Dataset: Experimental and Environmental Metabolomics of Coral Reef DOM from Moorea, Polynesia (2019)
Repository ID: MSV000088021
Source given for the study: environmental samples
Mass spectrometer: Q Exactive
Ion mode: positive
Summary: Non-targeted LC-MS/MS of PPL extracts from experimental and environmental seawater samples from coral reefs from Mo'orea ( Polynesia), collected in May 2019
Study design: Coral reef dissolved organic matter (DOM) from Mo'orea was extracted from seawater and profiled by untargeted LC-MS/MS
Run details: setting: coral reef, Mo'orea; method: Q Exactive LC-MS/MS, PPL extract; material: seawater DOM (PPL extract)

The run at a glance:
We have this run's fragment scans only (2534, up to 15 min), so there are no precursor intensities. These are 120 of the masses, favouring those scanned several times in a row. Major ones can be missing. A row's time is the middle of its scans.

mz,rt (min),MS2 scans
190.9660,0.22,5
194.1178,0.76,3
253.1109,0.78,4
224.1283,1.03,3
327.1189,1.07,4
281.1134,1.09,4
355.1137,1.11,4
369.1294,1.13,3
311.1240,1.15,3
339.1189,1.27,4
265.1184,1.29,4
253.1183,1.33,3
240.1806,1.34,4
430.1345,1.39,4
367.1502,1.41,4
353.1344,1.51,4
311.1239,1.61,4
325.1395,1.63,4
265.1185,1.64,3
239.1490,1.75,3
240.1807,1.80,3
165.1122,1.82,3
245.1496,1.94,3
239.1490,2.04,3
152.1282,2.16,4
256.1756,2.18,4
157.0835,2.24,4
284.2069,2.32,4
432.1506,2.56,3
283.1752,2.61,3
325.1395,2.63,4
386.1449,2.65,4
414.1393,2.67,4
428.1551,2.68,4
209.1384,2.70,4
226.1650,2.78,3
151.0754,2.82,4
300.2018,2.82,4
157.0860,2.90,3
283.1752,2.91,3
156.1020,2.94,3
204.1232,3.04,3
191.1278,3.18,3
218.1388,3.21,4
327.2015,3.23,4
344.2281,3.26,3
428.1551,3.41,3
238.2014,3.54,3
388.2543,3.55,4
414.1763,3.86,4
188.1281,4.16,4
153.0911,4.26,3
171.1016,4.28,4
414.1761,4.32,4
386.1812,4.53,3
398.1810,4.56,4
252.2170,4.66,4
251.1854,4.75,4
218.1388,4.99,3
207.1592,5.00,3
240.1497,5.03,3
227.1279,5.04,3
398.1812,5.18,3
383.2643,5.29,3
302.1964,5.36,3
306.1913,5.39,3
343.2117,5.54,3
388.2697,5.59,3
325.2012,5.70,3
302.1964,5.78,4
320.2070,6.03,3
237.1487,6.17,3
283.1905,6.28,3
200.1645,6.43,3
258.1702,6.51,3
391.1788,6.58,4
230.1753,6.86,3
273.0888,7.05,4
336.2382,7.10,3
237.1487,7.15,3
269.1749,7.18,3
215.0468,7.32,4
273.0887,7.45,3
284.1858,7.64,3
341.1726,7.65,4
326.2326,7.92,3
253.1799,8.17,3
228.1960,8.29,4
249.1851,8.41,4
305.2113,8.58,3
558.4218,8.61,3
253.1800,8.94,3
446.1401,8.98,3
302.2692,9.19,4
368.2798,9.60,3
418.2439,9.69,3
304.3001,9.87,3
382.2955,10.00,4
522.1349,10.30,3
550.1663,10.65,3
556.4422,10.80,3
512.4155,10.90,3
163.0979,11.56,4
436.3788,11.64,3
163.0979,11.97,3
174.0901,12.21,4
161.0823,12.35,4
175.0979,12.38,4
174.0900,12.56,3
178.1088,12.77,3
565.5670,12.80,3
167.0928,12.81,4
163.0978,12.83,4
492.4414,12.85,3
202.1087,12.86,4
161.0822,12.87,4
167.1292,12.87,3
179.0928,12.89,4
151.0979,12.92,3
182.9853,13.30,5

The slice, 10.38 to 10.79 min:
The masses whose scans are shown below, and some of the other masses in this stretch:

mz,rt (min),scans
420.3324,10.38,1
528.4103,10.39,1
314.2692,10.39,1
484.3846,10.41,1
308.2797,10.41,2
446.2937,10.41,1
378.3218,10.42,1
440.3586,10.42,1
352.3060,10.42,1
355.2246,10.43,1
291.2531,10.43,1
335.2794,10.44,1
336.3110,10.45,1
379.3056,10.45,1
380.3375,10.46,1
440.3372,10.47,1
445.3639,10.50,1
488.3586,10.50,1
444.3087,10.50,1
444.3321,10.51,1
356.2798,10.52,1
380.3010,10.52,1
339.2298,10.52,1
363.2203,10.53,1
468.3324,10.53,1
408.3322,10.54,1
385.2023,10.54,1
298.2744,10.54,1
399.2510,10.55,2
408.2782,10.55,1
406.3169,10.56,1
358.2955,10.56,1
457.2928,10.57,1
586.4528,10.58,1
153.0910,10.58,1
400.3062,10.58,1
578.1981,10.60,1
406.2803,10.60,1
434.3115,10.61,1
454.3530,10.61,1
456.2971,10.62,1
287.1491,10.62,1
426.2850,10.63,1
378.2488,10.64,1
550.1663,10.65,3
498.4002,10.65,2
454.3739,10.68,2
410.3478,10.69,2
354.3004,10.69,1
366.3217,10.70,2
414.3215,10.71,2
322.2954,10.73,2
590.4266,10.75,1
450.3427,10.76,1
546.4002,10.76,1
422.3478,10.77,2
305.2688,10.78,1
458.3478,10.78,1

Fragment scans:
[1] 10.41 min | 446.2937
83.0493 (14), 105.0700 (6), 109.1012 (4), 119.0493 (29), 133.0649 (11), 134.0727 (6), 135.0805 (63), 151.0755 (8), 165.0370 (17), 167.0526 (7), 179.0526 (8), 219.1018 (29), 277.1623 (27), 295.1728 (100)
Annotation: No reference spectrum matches. Formula candidates: C23H44NO5S+, score 0.20. By mass alone: 151.0755 C9H11O2+, 135.0805 C9H11O+, 105.0700 C8H9+, 83.0493 C5H7O+.

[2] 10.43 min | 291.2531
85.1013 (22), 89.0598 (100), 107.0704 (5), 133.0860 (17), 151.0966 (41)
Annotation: The ion is C16H35O4+. Confidence 1.00. Class: Organooxygen compounds.
Fragment ions:
  151.0966: C6H15O4+
  107.0704: C4H11O3+
  85.1013: C6H13+

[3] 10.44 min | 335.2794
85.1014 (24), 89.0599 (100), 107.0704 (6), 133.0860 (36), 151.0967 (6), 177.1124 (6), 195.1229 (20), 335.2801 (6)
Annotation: Level 3: related to the [M+H]+ ion of Tetraethyleneglycol monobutyl ether, CCCCOCCOCCOCCOCCO, with +C6H12 (+84.0939 Da). That gives C18H38O5 ([M+H]+). The link is tentative.
Fragment ions:
  335.2801: C18H39O5+ precursor
  195.1229: C8H19O5+
  151.0967: C6H15O4+
  107.0704: C4H11O3+

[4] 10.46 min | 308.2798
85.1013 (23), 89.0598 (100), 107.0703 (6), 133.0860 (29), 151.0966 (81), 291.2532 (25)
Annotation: [M+NH4]+ of C16H34O4; a weak lead is 2-[2-(2-decoxyethoxy)ethoxy]ethanol, CCCCCCCCCCOCCOCCOCCO or something close to it. Confidence 0.56. Class: Organooxygen compounds.
Fragment ions:
  291.2532: C16H35O4+
  151.0966: C6H15O4+
  107.0703: C4H11O3+
  85.1013: C6H13+

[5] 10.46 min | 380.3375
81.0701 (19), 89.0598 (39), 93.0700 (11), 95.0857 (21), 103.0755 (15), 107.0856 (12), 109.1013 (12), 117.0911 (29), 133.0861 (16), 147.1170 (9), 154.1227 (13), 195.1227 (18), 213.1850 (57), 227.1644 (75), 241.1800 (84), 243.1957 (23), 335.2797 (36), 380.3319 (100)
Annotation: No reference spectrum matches. No formula scored well. Neutral losses: C2H7N to 335.2797. By mass alone: 154.1227 C9H16NO+, 147.1170 C11H15+, 133.0861 C6H13O3+, 117.0911 C6H13O2+, 109.1013 C8H13+, 107.0856 C8H11+, 103.0755 C5H11O2+, 95.0857 C7H11+, 93.0700 C7H9+, 89.0598 C4H9O2+, 81.0701 C6H9+.

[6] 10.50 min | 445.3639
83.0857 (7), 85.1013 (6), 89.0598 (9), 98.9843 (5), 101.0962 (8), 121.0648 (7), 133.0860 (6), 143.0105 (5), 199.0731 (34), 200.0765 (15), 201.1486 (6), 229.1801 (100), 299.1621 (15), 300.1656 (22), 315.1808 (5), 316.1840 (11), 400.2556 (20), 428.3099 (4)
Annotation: Ion formula probably C24H49N2O5+. This ion alone may not settle the call.

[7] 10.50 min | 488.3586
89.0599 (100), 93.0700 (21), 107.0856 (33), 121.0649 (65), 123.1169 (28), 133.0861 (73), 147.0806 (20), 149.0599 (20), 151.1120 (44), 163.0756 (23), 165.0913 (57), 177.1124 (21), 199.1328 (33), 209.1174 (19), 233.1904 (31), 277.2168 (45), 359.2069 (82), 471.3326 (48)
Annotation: Tentatively CC(C)(C)CC(C)(C)c1ccc(OCCOCCOCCOCCOCCOCCO)cc1 (C26H46O7, [M+NH4]+). Confidence 0.50. Class: Benzene and substituted derivatives.
Fragment ions:
  471.3326: C26H47O7+
  359.2069: C18H31O7+
  233.1904: C16H25O+
  209.1174: C12H17O3+
  199.1328: C11H19O3+
  165.0913: C10H13O2+
  163.0756: C10H11O2+
  151.1120: C10H15O+
  149.0599: C9H9O2+
  147.0806: C10H11O+
  123.1169: C9H15+
  121.0649: C8H9O+
  107.0856: C8H11+
  93.0700: C7H9+
Ranked candidates for C26H46O7 [M+NH4]+:
  CC(C)(C)CC(C)(C)c1ccc(OCCOCCOCCOCCOCCOCCO)cc1, p=0.50
  other, p=0.50

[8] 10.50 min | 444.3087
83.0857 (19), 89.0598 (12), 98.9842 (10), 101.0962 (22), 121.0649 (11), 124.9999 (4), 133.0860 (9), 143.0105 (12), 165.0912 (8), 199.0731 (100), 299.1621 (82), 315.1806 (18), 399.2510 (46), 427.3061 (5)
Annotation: Likely formula C20H43O7P ([M+NH4]+, ion C20H47NO7P+). A better scan would help confirm this. Confidence 0.79.
Fragment ions:
  399.2510: C18H40O7P+
  299.1621: C12H28O6P+
  199.0731: C6H16O5P+
  165.0912: C10H13O2+
  143.0105: C2H8O5P+
  133.0860: C6H13O3+
  124.9999: C2H6O4P+
  121.0649: C8H9O+
  101.0962: C6H13O+
  98.9842: H4O4P+
  89.0598: C4H9O2+
  83.0857: C6H11+

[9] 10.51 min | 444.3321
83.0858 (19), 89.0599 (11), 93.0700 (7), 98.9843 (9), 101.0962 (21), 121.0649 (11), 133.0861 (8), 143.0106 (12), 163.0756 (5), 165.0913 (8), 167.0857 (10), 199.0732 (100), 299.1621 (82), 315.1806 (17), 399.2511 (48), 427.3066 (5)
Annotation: Likely formula C24H42O6 ([M+NH4]+, ion C24H46NO6+). Some main peaks are unassigned, so the spectrum may be mixed.

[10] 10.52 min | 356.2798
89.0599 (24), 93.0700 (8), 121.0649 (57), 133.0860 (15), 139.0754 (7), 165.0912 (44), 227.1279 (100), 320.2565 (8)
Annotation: Likely formula C20H34O4 ([M+NH4]+, ion C20H38NO4+). Confidence 0.96. Class: Benzene and substituted derivatives.
Fragment ions:
  227.1279: C12H19O4+
  165.0912: C10H13O2+
  139.0754: C8H11O2+
  121.0649: C8H9O+
  93.0700: C7H9+
Ranked candidates for C20H34O4 [M+NH4]+:
  CC(C)(C)CC(C)(C)c1ccc(OCCOCCOCCO)cc1, p=0.49
  other, p=0.51

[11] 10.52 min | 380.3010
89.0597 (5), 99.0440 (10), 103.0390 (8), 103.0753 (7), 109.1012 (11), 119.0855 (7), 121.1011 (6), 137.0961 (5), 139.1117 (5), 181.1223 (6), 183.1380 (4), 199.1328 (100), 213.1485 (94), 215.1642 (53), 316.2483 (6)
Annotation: Likely formula C19H38O6 ([M+NH4]+, ion C19H42NO6+). Some main peaks are unassigned, so the spectrum may be mixed.

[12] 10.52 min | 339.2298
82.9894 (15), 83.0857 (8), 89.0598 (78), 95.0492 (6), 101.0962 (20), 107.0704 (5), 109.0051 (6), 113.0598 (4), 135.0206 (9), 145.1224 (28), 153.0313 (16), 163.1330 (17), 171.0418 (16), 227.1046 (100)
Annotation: Ion formula probably C16H36O5P+. Confidence 0.88. Class: Organooxygen compounds.
Fragment ions:
  227.1046: C8H20O5P+
  171.0418: C4H12O5P+
  153.0313: C4H10O4P+
  145.1224: C8H17O2+
  135.0206: C4H8O3P+
  113.0598: C6H9O2+
  109.0051: C2H6O3P+
  101.0962: C6H13O+
  95.0492: C6H7O+
  89.0598: C4H9O2+
  83.0857: C6H11+
  82.9894: H4O3P+

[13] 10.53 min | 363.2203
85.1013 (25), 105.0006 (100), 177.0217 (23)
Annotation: Likely formula C18H34O5S ([M+H]+, ion C18H35O5S+). Confidence 0.98. Class: Carboxylic acids and derivatives.
Fragment ions:
  177.0217: C6H9O4S+
  105.0006: C3H5O2S+
  85.1013: C6H13+
Ranked candidates for C18H34O5S [M+H]+:
  CCCCCCCCCCCCOC(=O)CCS(=O)CCC(=O)O (in silico), p=0.12
  other, p=0.88

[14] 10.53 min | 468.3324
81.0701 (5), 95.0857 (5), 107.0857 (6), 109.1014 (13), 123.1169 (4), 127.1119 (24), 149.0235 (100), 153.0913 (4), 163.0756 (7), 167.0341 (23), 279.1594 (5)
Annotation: Ion formula probably C26H46NO6+. Confidence 0.69.
Fragment ions:
  279.1594: C16H23O4+
  167.0341: C8H7O4+
  163.0756: C10H11O2+
  153.0913: C9H13O2+
  149.0235: C8H5O3+
  127.1119: C8H15O+
  123.1169: C9H15+
  109.1014: C8H13+
  107.0857: C8H11+
  95.0857: C7H11+
  81.0701: C6H9+

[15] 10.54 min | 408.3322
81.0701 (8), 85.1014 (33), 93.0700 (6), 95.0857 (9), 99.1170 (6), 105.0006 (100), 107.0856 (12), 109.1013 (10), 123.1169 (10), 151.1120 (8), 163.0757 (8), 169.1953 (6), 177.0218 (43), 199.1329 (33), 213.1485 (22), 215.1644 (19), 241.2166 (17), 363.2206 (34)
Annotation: The ion is C21H46NO6+. A better scan would help confirm this.

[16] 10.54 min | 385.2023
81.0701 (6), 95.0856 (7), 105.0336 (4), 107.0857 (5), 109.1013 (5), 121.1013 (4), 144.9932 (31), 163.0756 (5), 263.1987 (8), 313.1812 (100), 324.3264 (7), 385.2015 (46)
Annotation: Appears at about the same time as scan 13, and the two masses fit one molecule, C18H34O5S, as [M+H]+ there and [M+Na]+ here. The ion is then C18H34NaO5S+.
Fragment ions:
  385.2015: C18H34NaO5S+ precursor
  313.1812: C15H30NaO3S+
  263.1987: C15H28NaO2+
  163.0756: C10H11O2+
  144.9932: C3H6NaO3S+
  121.1013: C9H13+
  109.1013: C8H13+
  107.0857: C8H11+
  105.0336: C7H5O+
  95.0856: C7H11+
  81.0701: C6H9+
Ranked candidates for C18H34O5S [M+Na]+:
  CCCCCCCCCCCCOC(=O)CCS(=O)CCC(=O)O (in silico), p=0.13
  other, p=0.87

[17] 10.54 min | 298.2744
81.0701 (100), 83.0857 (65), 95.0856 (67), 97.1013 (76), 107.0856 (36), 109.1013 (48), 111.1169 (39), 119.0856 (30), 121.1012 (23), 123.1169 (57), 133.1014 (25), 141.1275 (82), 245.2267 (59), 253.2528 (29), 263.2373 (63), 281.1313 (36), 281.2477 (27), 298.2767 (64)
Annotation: The ion is C18H36NO2+. Confidence 1.00. Class: Fatty Acyls.
Fragment ions:
  298.2767: C18H36NO2+ precursor
  281.2477: C18H33O2+
  263.2373: C18H31O+
  253.2528: C17H33O+
  245.2267: C18H29+
  141.1275: C9H17O+
  133.1014: C10H13+
  123.1169: C9H15+
  121.1012: C9H13+
  119.0856: C9H11+
  111.1169: C8H15+
  109.1013: C8H13+
  107.0856: C8H11+
  97.1013: C7H13+
  95.0856: C7H11+
  83.0857: C6H11+
  81.0701: C6H9+

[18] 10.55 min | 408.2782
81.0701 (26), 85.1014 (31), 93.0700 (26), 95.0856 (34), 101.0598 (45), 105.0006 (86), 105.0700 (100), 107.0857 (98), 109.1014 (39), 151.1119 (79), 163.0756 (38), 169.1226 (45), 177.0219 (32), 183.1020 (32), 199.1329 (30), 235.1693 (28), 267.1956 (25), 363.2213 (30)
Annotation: Likely formula C20H38O5S ([M+NH4]+, ion C20H42NO5S+). Confidence 0.81. Class: Carboxylic acids and derivatives. A better scan would help confirm this.
Fragment ions:
  363.2213: C18H35O5S+
  199.1329: C11H19O3+
  183.1020: C10H15O3+
  177.0219: C6H9O4S+
  169.1226: C10H17O2+
  163.0756: C10H11O2+
  151.1119: C10H15O+
  109.1014: C8H13+
  107.0857: C8H11+
  105.0700: C8H9+
  105.0006: C3H5O2S+
  101.0598: C5H9O2+
  95.0856: C7H11+
  93.0700: C7H9+
  85.1014: C6H13+
  81.0701: C6H9+

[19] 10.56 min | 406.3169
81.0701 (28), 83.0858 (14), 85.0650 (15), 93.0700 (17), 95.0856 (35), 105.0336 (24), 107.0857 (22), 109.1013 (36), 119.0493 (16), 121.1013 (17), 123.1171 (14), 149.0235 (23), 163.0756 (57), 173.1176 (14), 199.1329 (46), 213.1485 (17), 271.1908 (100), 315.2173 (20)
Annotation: Likely formula C21H40O6 ([M+NH4]+, ion C21H44NO6+). Confidence 0.90. Class: Fatty Acyls.
Fragment ions:
  213.1485: C12H21O3+
  199.1329: C11H19O3+
  173.1176: C9H17O3+
  163.0756: C10H11O2+
  123.1171: C9H15+
  121.1013: C9H13+
  119.0493: C8H7O+
  109.1013: C8H13+
  107.0857: C8H11+
  105.0336: C7H5O+
  95.0856: C7H11+
  93.0700: C7H9+
  85.0650: C5H9O+
  83.0858: C6H11+
  81.0701: C6H9+
Ranked candidates for C21H40O6 [M+NH4]+:
  CCCCOCCOCCOC(=O)CCCCCCCCCCCC(=O)O (in silico), p=0.16
  other, p=0.84

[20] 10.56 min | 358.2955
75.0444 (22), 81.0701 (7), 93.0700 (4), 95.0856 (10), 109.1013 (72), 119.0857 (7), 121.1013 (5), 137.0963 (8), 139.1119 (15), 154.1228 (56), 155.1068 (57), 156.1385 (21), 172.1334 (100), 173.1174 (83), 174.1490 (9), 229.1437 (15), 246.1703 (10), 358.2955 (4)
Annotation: The ion is C20H40NO4+. Confidence 0.93.
Fragment ions:
  358.2955: C20H40NO4+ precursor
  246.1703: C12H24NO4+
  229.1437: C12H21O4+
  174.1490: C9H20NO2+
  173.1174: C9H17O3+
  172.1334: C9H18NO2+
  156.1385: C9H18NO+
  155.1068: C9H15O2+
  154.1228: C9H16NO+
  139.1119: C9H15O+
  137.0963: C9H13O+
  121.1013: C9H13+
  119.0857: C9H11+
  109.1013: C8H13+
  95.0856: C7H11+
  93.0700: C7H9+
  81.0701: C6H9+
  75.0444: C3H7O2+

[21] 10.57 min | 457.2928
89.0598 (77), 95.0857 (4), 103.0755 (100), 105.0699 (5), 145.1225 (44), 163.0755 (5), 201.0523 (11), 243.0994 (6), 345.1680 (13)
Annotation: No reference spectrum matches. Formula candidates: C21H46O8P+, score 0.16. By mass alone: 145.1225 C8H17O2+, 103.0755 C5H11O2+, 89.0598 C4H9O2+.

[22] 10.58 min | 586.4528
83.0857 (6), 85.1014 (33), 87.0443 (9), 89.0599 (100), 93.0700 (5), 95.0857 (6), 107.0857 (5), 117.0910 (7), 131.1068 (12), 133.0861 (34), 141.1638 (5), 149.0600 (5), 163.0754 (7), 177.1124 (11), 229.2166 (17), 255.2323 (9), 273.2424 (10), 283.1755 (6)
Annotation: [M+NH4]+ of C29H60O10; a weak lead is CCCCCCCCCCCOCCOCCOCCOCCOCCOCCOCCOCCOCCO or something close to it. Confidence 0.51. Class: Organooxygen compounds.
Fragment ions:
  283.1755: C12H27O7+
  273.2424: C16H33O3+
  255.2323: C16H31O2+
  229.2166: C14H29O2+
  177.1124: C8H17O4+
  163.0754: C10H11O2+
  149.0600: C9H9O2+
  141.1638: C10H21+
  133.0861: C6H13O3+
  131.1068: C7H15O2+
  117.0910: C6H13O2+
  107.0857: C8H11+
  95.0857: C7H11+
  93.0700: C7H9+
  89.0599: C4H9O2+
  87.0443: C4H7O2+
  85.1014: C6H13+
  83.0857: C6H11+

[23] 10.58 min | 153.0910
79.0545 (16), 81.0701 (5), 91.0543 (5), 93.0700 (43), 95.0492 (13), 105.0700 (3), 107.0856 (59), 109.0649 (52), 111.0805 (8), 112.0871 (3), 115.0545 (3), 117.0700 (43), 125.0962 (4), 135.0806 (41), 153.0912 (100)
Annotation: The ion is C9H13O2+. Confidence 1.00.
Fragment ions:
  153.0912: C9H13O2+ precursor
  135.0806: C9H11O+
  125.0962: C8H13O+
  117.0700: C9H9+
  111.0805: C7H11O+
  109.0649: C7H9O+
  107.0856: C8H11+
  105.0700: C8H9+
  95.0492: C6H7O+
  93.0700: C7H9+
  91.0543: C7H7+
  81.0701: C6H9+
  79.0545: C6H7+

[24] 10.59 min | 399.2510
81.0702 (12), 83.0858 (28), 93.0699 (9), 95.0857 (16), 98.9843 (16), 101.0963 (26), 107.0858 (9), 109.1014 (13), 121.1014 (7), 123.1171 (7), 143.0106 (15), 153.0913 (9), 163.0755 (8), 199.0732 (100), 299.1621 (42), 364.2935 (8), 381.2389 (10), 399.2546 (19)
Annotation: Likely Tri(butoxyethyl)phosphate, CCCCOCCOP(=O)(OCCOCCCC)OCCOCCCC (C18H39O7P, [M+H]+). Confidence 0.78. Class: Organic phosphoric acids and derivatives.
Fragment ions:
  399.2546: C18H40O7P+ precursor
  299.1621: C12H28O6P+
  199.0732: C6H16O5P+
  163.0755: C10H11O2+
  153.0913: C9H13O2+
  143.0106: C2H8O5P+
  123.1171: C9H15+
  121.1014: C9H13+
  109.1014: C8H13+
  107.0858: C8H11+
  101.0963: C6H13O+
  98.9843: H4O4P+
  95.0857: C7H11+
  93.0699: C7H9+
  83.0858: C6H11+
  81.0702: C6H9+
Ranked candidates for C18H39O7P [M+H]+:
  Tri(butoxyethyl)phosphate, CCCCOCCOP(=O)(OCCOCCCC)OCCOCCCC, p=0.78
  tris(6-hydroxyhexyl) phosphate, O=P(OCCCCCCO)(OCCCCCCO)OCCCCCCO, p=0.11
  tris(3-hydroxyhexyl) phosphate, CCCC(O)CCOP(=O)(OCCC(O)CCC)OCCC(O)CCC, p=0.03
  other, p=0.08

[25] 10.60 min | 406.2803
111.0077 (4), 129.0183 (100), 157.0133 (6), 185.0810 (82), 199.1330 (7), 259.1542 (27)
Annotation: Likely formula C20H36O7 ([M+NH4]+, ion C20H40NO7+). Confidence 0.99. Class: Carboxylic acids and derivatives.
Fragment ions:
  259.1542: C13H23O5+
  199.1330: C11H19O3+
  185.0810: C9H13O4+
  157.0133: C6H5O5+
  129.0183: C5H5O4+
  111.0077: C5H3O3+
Ranked candidates for C20H36O7 [M+NH4]+:
  CCCCCCOC(=O)C(O)(CC(=O)OCCCC)CC(=O)OCCCC, p=0.28
  CCCCCCOC(=O)CC(O)(CC(=O)OCCCC)C(=O)OCCCC (in silico), p=0.15
  tributyl 2-ethoxypropane-1,2,3-tricarboxylate, CCCCOC(=O)CC(CC(=O)OCCCC)(OCC)C(=O)OCCCC, p=0.04
  other, p=0.53

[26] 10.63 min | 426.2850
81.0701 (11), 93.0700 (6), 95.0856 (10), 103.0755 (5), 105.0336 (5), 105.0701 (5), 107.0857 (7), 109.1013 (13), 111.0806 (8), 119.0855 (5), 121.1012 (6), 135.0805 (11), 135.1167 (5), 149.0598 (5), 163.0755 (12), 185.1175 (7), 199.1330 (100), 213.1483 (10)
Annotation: Likely formula C23H36O6 ([M+NH4]+, ion C23H40NO6+). Confidence 0.72.
Fragment ions:
  213.1483: C12H21O3+
  199.1330: C11H19O3+
  185.1175: C10H17O3+
  163.0755: C10H11O2+
  149.0598: C9H9O2+
  135.1167: C10H15+
  135.0805: C9H11O+
  121.1012: C9H13+
  119.0855: C9H11+
  111.0806: C7H11O+
  109.1013: C8H13+
  107.0857: C8H11+
  105.0701: C8H9+
  105.0336: C7H5O+
  103.0755: C5H11O2+
  95.0856: C7H11+
  93.0700: C7H9+
  81.0701: C6H9+

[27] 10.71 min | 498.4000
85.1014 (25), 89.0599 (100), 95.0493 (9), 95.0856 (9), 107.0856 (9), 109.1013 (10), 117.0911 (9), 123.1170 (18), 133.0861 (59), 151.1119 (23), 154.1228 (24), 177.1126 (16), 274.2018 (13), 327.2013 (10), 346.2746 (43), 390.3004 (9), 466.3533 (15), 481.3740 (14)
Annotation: The ion is C25H56NO8+. Confidence 1.00. Class: Organooxygen compounds.
Fragment ions:
  481.3740: C25H53O8+
  327.2013: C14H31O8+
  177.1126: C8H17O4+
  154.1228: C9H16NO+
  151.1119: C10H15O+
  133.0861: C6H13O3+
  123.1170: C9H15+
  117.0911: C6H13O2+
  109.1013: C8H13+
  107.0856: C8H11+
  95.0856: C7H11+
  95.0493: C6H7O+
  89.0599: C4H9O2+
  85.1014: C6H13+

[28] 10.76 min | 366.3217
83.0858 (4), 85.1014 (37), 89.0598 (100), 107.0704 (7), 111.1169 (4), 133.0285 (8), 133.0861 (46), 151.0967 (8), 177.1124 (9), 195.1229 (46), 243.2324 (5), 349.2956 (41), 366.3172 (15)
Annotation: Likely formula C19H40O5 ([M+NH4]+, ion C19H44NO5+). Confidence 0.96. Class: Organooxygen compounds.
Fragment ions:
  349.2956: C19H41O5+
  195.1229: C8H19O5+
  151.0967: C6H15O4+
  111.1169: C8H15+
  107.0704: C4H11O3+
  85.1014: C6H13+
  83.0858: C6H11+
Ranked candidates for C19H40O5 [M+NH4]+:
  2-[2-[2-(2-undecoxyethoxy)ethoxy]ethoxy]ethanol, CCCCCCCCCCCOCCOCCOCCOCCO, p=0.49
  other, p=0.51

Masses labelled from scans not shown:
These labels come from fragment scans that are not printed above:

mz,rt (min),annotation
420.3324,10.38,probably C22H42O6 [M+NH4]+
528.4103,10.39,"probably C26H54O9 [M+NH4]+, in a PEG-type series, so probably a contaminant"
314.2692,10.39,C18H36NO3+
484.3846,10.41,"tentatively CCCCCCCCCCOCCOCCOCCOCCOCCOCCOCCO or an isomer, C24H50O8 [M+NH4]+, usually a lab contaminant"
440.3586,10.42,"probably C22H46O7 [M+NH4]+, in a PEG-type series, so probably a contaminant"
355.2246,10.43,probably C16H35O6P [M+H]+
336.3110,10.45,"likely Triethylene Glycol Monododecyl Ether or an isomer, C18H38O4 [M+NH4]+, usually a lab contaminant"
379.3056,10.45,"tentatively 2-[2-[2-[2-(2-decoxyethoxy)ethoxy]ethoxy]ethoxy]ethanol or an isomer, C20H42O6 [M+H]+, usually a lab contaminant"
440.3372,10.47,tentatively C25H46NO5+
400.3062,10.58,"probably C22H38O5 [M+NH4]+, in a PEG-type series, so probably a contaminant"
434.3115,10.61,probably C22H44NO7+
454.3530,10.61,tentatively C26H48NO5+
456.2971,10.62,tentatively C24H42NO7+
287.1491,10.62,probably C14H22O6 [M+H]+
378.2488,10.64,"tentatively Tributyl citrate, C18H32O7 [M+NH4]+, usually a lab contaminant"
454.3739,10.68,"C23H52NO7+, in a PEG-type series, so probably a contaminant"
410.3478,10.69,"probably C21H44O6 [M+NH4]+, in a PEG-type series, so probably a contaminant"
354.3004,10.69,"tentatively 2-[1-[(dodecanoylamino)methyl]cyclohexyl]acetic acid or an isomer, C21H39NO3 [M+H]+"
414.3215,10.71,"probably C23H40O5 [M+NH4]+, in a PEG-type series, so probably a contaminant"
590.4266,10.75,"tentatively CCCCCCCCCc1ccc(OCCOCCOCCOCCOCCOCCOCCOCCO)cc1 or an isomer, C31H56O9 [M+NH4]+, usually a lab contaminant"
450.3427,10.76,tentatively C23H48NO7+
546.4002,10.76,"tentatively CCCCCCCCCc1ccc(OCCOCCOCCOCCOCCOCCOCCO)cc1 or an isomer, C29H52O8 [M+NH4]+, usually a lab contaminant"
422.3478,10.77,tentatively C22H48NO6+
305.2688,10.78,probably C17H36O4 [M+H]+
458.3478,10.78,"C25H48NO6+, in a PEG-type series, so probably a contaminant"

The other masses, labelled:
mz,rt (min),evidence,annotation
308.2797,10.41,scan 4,"tentatively 2-[2-(2-decoxyethoxy)ethoxy]ethanol or an isomer, C16H34O4 [M+NH4]+, usually a lab contaminant"
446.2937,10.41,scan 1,not assigned
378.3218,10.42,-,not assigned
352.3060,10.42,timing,probably [M+NH4]+ of the molecule that gives 335.2794 (C18H38O5)
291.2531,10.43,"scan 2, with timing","probably [M+H]+ of the molecule that gives 308.2797 (tentatively 2-[2-(2-decoxyethoxy)ethoxy]ethanol or an isomer), usually a lab contaminant"
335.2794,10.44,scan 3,probably C18H38O5 [M+H]+
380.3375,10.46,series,"probably an ethoxylated polymer, one of a series 44.026 Da apart in neutral mass"
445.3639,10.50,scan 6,tentatively C24H49N2O5+
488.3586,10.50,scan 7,"tentatively CC(C)(C)CC(C)(C)c1ccc(OCCOCCOCCOCCOCCOCCO)cc1, C26H46O7 [M+NH4]+, usually a lab contaminant"
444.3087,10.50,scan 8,probably C20H43O7P [M+NH4]+
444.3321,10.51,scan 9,"probably C24H42O6 [M+NH4]+ (the spectrum may be mixed), in a PEG-type series, so probably a contaminant"
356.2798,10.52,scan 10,"probably C20H34O4 [M+NH4]+, in a PEG-type series, so probably a contaminant"
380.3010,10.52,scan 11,probably C19H38O6 [M+NH4]+ (the spectrum may be mixed)
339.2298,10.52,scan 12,tentatively C16H36O5P+
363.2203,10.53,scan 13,probably C18H34O5S [M+H]+
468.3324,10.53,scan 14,tentatively C26H46NO6+
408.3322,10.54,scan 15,probably C21H46NO6+
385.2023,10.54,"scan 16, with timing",probably [M+Na]+ of the molecule that gives 363.2203 (C18H34O5S)
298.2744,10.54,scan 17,C18H36NO2+
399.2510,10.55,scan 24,"likely Tri(butoxyethyl)phosphate, C18H39O7P [M+H]+, usually a lab contaminant"
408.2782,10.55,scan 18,probably C20H38O5S [M+NH4]+
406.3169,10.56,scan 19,probably C21H40O6 [M+NH4]+
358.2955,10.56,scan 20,C20H40NO4+
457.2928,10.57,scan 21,not assigned
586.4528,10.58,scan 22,"tentatively CCCCCCCCCCCOCCOCCOCCOCCOCCOCCOCCOCCOCCO or an isomer, C29H60O10 [M+NH4]+, usually a lab contaminant"
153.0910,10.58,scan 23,C9H13O2+
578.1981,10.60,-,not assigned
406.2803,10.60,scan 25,probably C20H36O7 [M+NH4]+
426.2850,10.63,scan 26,probably C23H36O6 [M+NH4]+
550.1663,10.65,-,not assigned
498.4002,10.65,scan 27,"C25H56NO8+, in a PEG-type series, so probably a contaminant"
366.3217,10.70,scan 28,"probably C19H40O5 [M+NH4]+, in a PEG-type series, so probably a contaminant"
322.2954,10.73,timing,probably [M+NH4]+ of the molecule that gives 305.2688 (C17H36O4)

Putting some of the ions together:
- At 10.41 min, 2 masses probably come from one molecule, tentatively 2-[2-(2-decoxyethoxy)ethoxy]ethanol or an isomer (C16H34O4), usually a lab contaminant: 308.2797 [M+NH4]+ and 291.2531 [M+H]+.
- At 10.44 min, 2 masses probably come from one molecule, C18H38O5: 335.2794 [M+H]+ and 352.3060 [M+NH4]+.
- At 10.53 min, 2 masses probably come from one molecule, C18H34O5S: 363.2203 [M+H]+ and 385.2023 [M+Na]+.
- At 10.78 min, 2 masses probably come from one molecule, C17H36O4: 305.2688 [M+H]+ and 322.2954 [M+NH4]+.